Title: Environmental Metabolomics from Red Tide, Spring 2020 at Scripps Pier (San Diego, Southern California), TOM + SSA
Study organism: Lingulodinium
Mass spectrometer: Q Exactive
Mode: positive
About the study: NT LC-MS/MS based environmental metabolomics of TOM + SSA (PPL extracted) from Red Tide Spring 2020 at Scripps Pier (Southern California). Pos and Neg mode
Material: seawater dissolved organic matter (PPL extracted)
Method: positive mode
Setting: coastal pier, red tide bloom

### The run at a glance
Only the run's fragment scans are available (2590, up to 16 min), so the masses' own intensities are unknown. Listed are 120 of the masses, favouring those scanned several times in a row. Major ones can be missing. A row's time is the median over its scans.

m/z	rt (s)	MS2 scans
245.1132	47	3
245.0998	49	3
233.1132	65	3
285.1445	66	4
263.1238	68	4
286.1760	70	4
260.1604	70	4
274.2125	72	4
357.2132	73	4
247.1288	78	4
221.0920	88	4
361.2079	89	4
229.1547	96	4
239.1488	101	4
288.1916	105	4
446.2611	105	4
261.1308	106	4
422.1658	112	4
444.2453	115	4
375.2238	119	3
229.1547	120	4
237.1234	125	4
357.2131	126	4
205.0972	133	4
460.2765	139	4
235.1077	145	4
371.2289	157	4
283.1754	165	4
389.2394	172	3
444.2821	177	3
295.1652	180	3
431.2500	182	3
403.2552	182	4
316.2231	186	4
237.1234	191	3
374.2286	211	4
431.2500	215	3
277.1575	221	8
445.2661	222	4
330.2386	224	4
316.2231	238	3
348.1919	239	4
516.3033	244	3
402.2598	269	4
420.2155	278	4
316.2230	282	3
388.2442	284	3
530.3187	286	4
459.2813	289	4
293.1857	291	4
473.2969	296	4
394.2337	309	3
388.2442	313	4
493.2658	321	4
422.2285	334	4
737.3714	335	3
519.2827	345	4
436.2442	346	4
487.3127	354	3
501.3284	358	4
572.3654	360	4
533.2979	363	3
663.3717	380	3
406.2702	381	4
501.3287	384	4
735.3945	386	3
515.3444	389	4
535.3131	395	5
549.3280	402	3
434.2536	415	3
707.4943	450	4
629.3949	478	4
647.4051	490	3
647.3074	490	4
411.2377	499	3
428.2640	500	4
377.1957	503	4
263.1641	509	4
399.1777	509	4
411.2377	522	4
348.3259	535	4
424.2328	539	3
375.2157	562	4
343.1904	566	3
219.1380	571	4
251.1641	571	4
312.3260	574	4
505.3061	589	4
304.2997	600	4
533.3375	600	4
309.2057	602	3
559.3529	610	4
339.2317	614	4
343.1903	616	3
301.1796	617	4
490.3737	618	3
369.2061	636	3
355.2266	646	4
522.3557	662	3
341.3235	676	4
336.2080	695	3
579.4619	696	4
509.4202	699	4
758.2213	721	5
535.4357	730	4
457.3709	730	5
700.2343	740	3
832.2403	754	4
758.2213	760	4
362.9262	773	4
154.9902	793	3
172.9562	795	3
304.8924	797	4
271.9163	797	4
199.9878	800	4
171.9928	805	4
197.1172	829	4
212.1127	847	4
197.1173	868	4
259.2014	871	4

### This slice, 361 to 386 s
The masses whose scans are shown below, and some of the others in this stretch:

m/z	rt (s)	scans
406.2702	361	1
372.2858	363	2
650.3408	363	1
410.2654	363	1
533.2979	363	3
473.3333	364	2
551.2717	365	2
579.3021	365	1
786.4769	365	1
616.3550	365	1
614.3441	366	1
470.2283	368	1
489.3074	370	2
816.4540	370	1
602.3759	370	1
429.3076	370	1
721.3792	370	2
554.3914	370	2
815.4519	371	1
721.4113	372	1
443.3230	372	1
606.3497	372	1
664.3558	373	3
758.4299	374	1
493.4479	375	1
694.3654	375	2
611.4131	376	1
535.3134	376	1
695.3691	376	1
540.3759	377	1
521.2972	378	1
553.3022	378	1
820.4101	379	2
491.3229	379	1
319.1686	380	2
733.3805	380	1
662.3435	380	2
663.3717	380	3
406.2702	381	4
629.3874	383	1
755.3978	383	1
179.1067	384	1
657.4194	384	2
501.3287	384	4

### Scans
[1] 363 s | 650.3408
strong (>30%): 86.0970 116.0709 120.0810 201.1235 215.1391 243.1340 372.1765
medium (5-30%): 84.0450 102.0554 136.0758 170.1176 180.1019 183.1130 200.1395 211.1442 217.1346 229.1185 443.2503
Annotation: Fragments with one fitting formula: 170.1176 C9H16NO2+, 136.0758 C8H10NO+, 116.0709 C5H10NO2+, 102.0554 C4H8NO2+. No confident formula. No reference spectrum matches.

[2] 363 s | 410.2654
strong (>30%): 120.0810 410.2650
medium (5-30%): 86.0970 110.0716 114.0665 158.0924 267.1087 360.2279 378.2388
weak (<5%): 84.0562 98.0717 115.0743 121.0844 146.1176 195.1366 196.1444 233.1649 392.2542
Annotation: Neutral losses: H2O to 392.2542, CH4O to 378.2388. Tentative formulas, best first: C21H36N3O5+, score 0.58. If right, neutral C21H35N3O5, [M+H]+. If C21H36N3O5+: peaks explained: 392.2542 C21H34N3O4+, 378.2388 C20H32N3O4+, 360.2279 C20H30N3O3+, 233.1649 C14H21N2O+, 196.1444 C10H18N3O+, 158.0924 C6H12N3O2+, 146.1176 C7H16NO2+, 114.0665 C4H8N3O+, 110.0716 C5H8N3+, 98.0717 C4H8N3+, 86.0970 C5H12N+, 84.0562 C3H6N3+. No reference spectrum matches.

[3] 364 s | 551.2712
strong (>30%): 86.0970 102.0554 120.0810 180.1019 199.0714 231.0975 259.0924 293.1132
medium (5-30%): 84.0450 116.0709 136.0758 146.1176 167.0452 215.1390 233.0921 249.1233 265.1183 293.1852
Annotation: Fragments with one fitting formula: 146.1176 C7H16NO2+, 136.0758 C8H10NO+, 116.0709 C5H10NO2+, 102.0554 C4H8NO2+. Possible markers: 136.0758 (tyrosine immonium). No confident formula. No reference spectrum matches.

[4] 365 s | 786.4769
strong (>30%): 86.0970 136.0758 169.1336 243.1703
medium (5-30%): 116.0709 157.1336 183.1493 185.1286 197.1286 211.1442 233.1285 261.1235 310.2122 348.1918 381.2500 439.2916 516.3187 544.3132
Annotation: Fragments with one fitting formula: 169.1336 C9H17N2O+, 157.1336 C8H17N2O+, 136.0758 C8H10NO+, 116.0709 C5H10NO2+. Possible markers: 136.0758 (tyrosine immonium). No confident formula. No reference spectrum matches.

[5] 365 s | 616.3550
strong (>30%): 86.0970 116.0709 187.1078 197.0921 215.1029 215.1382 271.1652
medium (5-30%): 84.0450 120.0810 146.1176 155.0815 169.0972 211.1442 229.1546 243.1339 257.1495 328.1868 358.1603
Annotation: Fragments with one fitting formula: 169.0972 C8H13N2O2+, 155.0815 C7H11N2O2+, 146.1176 C7H16NO2+, 116.0709 C5H10NO2+. No confident formula. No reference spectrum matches.

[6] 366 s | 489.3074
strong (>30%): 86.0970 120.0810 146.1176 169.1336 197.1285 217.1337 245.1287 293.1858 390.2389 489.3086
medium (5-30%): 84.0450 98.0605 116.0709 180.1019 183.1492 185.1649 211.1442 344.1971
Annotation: Best ion formula, uncertain: C26H41N4O5+. Estimated probability 0.64.
Peak assignments:
m/z 84.0450 C4H6NO+
m/z 86.0970 C5H12N+
m/z 98.0605 C5H8NO+
m/z 116.0709 C5H10NO2+
m/z 146.1176 C7H16NO2+
m/z 169.1336 C9H17N2O+
m/z 180.1019 C10H14NO2+
m/z 183.1492 C10H19N2O+
m/z 185.1649 C10H21N2O+
m/z 197.1285 C10H17N2O2+
m/z 211.1442 C11H19N2O2+
m/z 217.1337 C13H17N2O+
m/z 245.1287 C14H17N2O2+
m/z 293.1858 C16H25N2O3+
m/z 344.1971 C19H26N3O3+
m/z 390.2389 C21H32N3O4+ (C5H9NO lost)
m/z 489.3086 precursor

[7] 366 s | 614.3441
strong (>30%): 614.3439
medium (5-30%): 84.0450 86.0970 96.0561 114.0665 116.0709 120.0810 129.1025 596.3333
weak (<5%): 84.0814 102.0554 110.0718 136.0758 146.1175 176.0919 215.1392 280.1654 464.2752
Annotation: Neutral losses: H2O to 596.3333. Fragments with one fitting formula: 146.1175 C7H16NO2+, 136.0758 C8H10NO+, 116.0709 C5H10NO2+, 114.0665 C4H8N3O+, 110.0718 C5H8N3+, 102.0554 C4H8NO2+, 96.0561 C4H6N3+. No confident formula. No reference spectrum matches.

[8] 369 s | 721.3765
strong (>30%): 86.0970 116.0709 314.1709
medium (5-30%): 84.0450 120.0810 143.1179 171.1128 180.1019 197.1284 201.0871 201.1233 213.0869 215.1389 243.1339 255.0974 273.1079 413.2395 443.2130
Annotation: Fragments with one fitting formula: 171.1128 C8H15N2O2+, 143.1179 C7H15N2O+, 116.0709 C5H10NO2+. No confident formula. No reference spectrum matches.

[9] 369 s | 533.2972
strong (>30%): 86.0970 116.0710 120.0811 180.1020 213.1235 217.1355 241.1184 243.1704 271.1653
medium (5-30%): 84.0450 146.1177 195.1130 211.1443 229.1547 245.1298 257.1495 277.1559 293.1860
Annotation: Fragments with one fitting formula: 146.1177 C7H16NO2+, 116.0710 C5H10NO2+. No confident formula. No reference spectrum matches.

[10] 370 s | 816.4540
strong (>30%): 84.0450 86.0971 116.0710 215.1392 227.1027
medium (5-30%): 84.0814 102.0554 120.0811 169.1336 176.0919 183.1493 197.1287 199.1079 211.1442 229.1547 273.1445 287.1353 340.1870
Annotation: Fragments with one fitting formula: 169.1336 C9H17N2O+, 116.0710 C5H10NO2+, 102.0554 C4H8NO2+. No confident formula. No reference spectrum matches.

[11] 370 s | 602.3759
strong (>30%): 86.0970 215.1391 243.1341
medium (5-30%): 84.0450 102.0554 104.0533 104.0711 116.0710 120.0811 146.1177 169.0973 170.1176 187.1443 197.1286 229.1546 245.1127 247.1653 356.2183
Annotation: Ion C28H52N5O9+, likely [M+H]+ of C28H51N5O9; structure open. Estimated probability 0.86.
Peak assignments:
m/z 84.0450 C4H6NO+
m/z 86.0970 C5H12N+
m/z 102.0554 C4H8NO2+
m/z 104.0711 C4H10NO2+
m/z 116.0710 C5H10NO2+
m/z 146.1177 C7H16NO2+
m/z 169.0973 C8H13N2O2+
m/z 170.1176 C9H16NO2+
m/z 187.1443 C9H19N2O2+
m/z 197.1286 C10H17N2O2+
m/z 215.1391 C10H19N2O3+
m/z 229.1546 C11H21N2O3+
m/z 243.1341 C11H19N2O4+
m/z 245.1127 C10H17N2O5+
m/z 247.1653 C11H23N2O4+
m/z 356.2183 C17H30N3O5+

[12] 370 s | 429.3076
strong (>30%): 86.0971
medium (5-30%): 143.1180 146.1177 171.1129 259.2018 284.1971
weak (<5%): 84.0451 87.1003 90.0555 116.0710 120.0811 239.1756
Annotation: Ion C21H41N4O5+, likely [M+H]+ of C21H40N4O5; structure open. Estimated probability 0.84.
Peak assignments:
m/z 86.0971 C5H12N+
m/z 143.1180 C7H15N2O+
m/z 146.1177 C7H16NO2+
m/z 171.1129 C8H15N2O2+
m/z 239.1756 C13H23N2O2+
m/z 259.2018 C13H27N2O3+
m/z 284.1971 C14H26N3O3+

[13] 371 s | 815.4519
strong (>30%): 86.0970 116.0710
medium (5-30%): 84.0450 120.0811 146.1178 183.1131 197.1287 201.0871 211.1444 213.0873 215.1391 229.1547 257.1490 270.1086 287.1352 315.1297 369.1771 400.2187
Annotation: Fragments with one fitting formula: 146.1178 C7H16NO2+, 116.0710 C5H10NO2+. No confident formula. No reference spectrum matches.

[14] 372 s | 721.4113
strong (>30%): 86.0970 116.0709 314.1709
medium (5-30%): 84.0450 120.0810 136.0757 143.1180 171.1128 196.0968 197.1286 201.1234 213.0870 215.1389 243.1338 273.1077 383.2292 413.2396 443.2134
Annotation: Best ion formula, uncertain: C35H57N6O10+. Estimated probability 0.53.
Peak assignments:
m/z 84.0450 C4H6NO+
m/z 86.0970 C5H12N+
m/z 116.0709 C5H10NO2+
m/z 136.0757 C8H10NO+
m/z 143.1180 C7H15N2O+
m/z 171.1128 C8H15N2O2+
m/z 196.0968 C10H14NO3+
m/z 197.1286 C10H17N2O2+
m/z 201.1234 C9H17N2O3+
m/z 213.0870 C9H13N2O4+
m/z 215.1389 C10H19N2O3+
m/z 243.1338 C11H19N2O4+
m/z 273.1077 C11H17N2O6+
m/z 314.1709 C14H24N3O5+
m/z 383.2292 C18H31N4O5+
m/z 443.2134 C19H31N4O8+

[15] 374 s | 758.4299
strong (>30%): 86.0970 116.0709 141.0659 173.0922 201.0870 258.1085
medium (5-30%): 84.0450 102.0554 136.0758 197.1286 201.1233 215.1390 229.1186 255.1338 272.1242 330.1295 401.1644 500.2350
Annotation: Best ion formula, uncertain: C34H60N7O12+. Estimated probability 0.68.
Peak assignments:
m/z 84.0450 C4H6NO+
m/z 86.0970 C5H12N+
m/z 102.0554 C4H8NO2+
m/z 116.0709 C5H10NO2+
m/z 136.0758 C8H10NO+
m/z 141.0659 C6H9N2O2+
m/z 173.0922 C7H13N2O3+
m/z 197.1286 C10H17N2O2+
m/z 201.0870 C8H13N2O4+
m/z 201.1233 C9H17N2O3+
m/z 215.1390 C10H19N2O3+
m/z 229.1186 C10H17N2O4+
m/z 255.1338 C12H19N2O4+
m/z 258.1085 C10H16N3O5+
m/z 272.1242 C11H18N3O5+
m/z 330.1295 C13H20N3O7+
m/z 500.2350 C21H34N5O9+

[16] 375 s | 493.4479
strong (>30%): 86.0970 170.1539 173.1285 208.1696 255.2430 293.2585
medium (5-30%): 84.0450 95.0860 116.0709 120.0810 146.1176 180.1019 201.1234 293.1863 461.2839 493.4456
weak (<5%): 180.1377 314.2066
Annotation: Fragments with one fitting formula: 173.1285 C8H17N2O2+, 170.1539 C10H20NO+, 146.1176 C7H16NO2+, 116.0709 C5H10NO2+, 95.0860 C7H11+. No confident formula. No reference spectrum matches.

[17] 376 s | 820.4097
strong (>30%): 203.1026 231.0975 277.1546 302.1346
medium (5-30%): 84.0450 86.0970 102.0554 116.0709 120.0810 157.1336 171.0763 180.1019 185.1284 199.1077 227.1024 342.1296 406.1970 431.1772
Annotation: Fragments with one fitting formula: 171.0763 C7H11N2O3+, 157.1336 C8H17N2O+, 116.0709 C5H10NO2+, 102.0554 C4H8NO2+. No confident formula. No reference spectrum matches.

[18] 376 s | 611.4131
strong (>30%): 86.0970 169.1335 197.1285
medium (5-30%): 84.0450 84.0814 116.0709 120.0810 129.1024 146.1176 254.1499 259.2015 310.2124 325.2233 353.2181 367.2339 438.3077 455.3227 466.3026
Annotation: Fragments with one fitting formula: 169.1335 C9H17N2O+, 146.1176 C7H16NO2+, 116.0709 C5H10NO2+. No confident formula. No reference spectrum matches.

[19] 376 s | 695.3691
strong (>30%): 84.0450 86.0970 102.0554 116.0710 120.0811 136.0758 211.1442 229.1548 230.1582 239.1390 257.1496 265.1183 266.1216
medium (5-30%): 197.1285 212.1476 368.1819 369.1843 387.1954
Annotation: Ion C33H52N5O11+, likely [M+H]+ of C33H51N5O11; structure open. What was isolated is the M+1 isotope of that ion. Estimated probability 0.75.

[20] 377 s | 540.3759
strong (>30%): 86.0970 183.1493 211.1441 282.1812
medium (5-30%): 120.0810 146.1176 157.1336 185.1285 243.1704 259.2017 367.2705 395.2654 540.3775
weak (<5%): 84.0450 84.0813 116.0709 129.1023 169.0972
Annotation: Best ion formula, uncertain: C27H50N5O6+. Estimated probability 0.56.
Peak assignments:
m/z 86.0970 C5H12N+
m/z 116.0709 C5H10NO2+
m/z 146.1176 C7H16NO2+
m/z 157.1336 C8H17N2O+
m/z 183.1493 C10H19N2O+
m/z 185.1285 C9H17N2O2+
m/z 211.1441 C11H19N2O2+
m/z 243.1704 C12H23N2O3+
m/z 259.2017 C13H27N2O3+
m/z 282.1812 C14H24N3O3+
m/z 367.2705 C19H35N4O3+
m/z 395.2654 C20H35N4O4+
m/z 540.3775 precursor

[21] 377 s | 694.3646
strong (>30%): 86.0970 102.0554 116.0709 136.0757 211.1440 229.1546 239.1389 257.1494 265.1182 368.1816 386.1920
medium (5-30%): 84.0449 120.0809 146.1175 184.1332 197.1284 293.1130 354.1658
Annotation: Ion C33H52N5O11+, likely [M+H]+ of C33H51N5O11; structure open. Estimated probability 0.82.
Peak assignments:
m/z 84.0449 C4H6NO+
m/z 86.0970 C5H12N+
m/z 102.0554 C4H8NO2+
m/z 116.0709 C5H10NO2+
m/z 136.0757 C8H10NO+
m/z 146.1175 C7H16NO2+
m/z 184.1332 C10H18NO2+
m/z 197.1284 C10H17N2O2+
m/z 211.1440 C11H19N2O2+
m/z 229.1546 C11H21N2O3+
m/z 239.1389 C12H19N2O3+
m/z 257.1494 C12H21N2O4+
m/z 265.1182 C13H17N2O4+
m/z 293.1130 C14H17N2O5+
m/z 354.1658 C16H24N3O6+
m/z 368.1816 C17H26N3O6+
m/z 386.1920 C17H28N3O7+

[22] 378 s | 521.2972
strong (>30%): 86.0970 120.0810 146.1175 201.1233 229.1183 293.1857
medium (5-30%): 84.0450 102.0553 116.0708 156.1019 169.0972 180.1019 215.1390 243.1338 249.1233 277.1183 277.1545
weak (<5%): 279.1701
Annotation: Ion C26H41N4O7+, likely [M+H]+ of C26H40N4O7; structure open. Estimated probability 0.81.
Peak assignments:
m/z 84.0450 C4H6NO+
m/z 86.0970 C5H12N+
m/z 102.0553 C4H8NO2+
m/z 116.0708 C5H10NO2+
m/z 146.1175 C7H16NO2+
m/z 156.1019 C8H14NO2+
m/z 169.0972 C8H13N2O2+
m/z 180.1019 C10H14NO2+
m/z 201.1233 C9H17N2O3+
m/z 215.1390 C10H19N2O3+
m/z 229.1183 C10H17N2O4+
m/z 243.1338 C11H19N2O4+
m/z 249.1233 C13H17N2O3+
m/z 277.1183 C14H17N2O4+
m/z 277.1545 C15H21N2O3+
m/z 279.1701 C15H23N2O3+
m/z 293.1857 C16H25N2O3+

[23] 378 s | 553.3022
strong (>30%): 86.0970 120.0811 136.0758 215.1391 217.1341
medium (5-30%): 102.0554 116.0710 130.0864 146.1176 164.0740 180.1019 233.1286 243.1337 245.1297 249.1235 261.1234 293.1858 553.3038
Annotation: Best ion formula, uncertain: C30H41N4O6+. Estimated probability 0.56.
Peak assignments:
m/z 86.0970 C5H12N+
m/z 102.0554 C4H8NO2+
m/z 116.0710 C5H10NO2+
m/z 130.0864 C6H12NO2+
m/z 136.0758 C8H10NO+
m/z 146.1176 C7H16NO2+
m/z 180.1019 C10H14NO2+
m/z 215.1391 C10H19N2O3+
m/z 217.1341 C13H17N2O+
m/z 233.1286 C13H17N2O2+
m/z 243.1337 C11H19N2O4+
m/z 249.1235 C13H17N2O3+
m/z 261.1234 C14H17N2O3+
m/z 293.1858 C16H25N2O3+
m/z 553.3038 precursor

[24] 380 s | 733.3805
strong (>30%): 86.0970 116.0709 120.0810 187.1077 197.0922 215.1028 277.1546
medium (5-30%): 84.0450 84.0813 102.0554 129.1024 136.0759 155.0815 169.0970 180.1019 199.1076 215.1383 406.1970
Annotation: Fragments with one fitting formula: 169.0970 C8H13N2O2+, 155.0815 C7H11N2O2+, 136.0759 C8H10NO+, 116.0709 C5H10NO2+, 102.0554 C4H8NO2+. No confident formula. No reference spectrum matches.

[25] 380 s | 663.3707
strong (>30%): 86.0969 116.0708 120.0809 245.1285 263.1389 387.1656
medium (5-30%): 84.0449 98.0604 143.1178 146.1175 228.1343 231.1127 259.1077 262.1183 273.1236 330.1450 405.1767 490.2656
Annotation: Fragments with one fitting formula: 146.1175 C7H16NO2+, 143.1178 C7H15N2O+, 116.0708 C5H10NO2+, 98.0604 C5H8NO+, 86.0969 C5H12N+. Possible markers: 86.0969 (leucine or isoleucine immonium). Tentative formulas, best first: C32H51N6O9+, score 0.11. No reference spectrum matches.

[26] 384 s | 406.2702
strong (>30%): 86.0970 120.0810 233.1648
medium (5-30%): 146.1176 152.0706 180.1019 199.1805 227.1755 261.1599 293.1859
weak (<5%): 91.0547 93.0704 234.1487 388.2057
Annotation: Ion C22H36N3O4+, likely [M+H]+ of C22H35N3O4; structure open. Estimated probability 0.98.
Chance of each structure for C22H35N3O4 [M+H]+:
19% COC(=O)C(Cc1ccccc1)NC(=O)C(CC(C)C)NC(=O)C(N)CC(C)C (in silico)
81% something else
Peak assignments:
m/z 86.0970 C5H12N+
m/z 146.1176 C7H16NO2+
m/z 152.0706 C8H10NO2+
m/z 180.1019 C10H14NO2+
m/z 199.1805 C11H23N2O+
m/z 227.1755 C12H23N2O2+
m/z 233.1648 C14H21N2O+
m/z 261.1599 C15H21N2O2+
m/z 293.1859 C16H25N2O3+

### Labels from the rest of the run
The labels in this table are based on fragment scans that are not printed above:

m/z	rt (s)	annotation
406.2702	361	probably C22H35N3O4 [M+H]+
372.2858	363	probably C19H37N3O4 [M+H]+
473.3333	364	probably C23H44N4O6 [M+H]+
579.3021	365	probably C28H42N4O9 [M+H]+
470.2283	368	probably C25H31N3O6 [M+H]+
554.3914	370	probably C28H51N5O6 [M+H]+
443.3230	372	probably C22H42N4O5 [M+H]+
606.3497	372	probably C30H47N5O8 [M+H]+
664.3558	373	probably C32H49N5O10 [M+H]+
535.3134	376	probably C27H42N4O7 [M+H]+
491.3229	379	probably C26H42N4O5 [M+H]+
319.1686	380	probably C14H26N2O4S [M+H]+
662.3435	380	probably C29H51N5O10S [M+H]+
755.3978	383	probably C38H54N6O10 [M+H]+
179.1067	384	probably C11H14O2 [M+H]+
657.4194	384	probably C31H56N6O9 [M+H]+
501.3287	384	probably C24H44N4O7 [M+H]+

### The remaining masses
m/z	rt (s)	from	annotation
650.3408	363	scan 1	unknown
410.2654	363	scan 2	unknown
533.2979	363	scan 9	unknown
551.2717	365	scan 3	unknown
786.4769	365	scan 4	unknown
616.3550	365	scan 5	unknown
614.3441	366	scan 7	unknown
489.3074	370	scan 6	tentatively C26H41N4O5+
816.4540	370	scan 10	unknown
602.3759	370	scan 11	probably C28H51N5O9 [M+H]+
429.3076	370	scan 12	probably C21H40N4O5 [M+H]+
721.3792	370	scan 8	unknown
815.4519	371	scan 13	unknown
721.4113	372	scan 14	tentatively C35H57N6O10+
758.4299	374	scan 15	tentatively C34H60N7O12+
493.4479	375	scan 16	unknown
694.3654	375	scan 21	probably C33H51N5O11 [M+H]+
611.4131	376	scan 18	unknown
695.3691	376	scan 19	perhaps an isotope peak of C33H52N5O11+
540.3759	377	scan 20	tentatively C27H50N5O6+
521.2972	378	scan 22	probably C26H40N4O7 [M+H]+
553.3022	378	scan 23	tentatively C30H41N4O6+
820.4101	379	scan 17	unknown
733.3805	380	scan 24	unknown
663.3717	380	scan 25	unknown
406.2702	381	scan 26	probably C22H35N3O4 [M+H]+
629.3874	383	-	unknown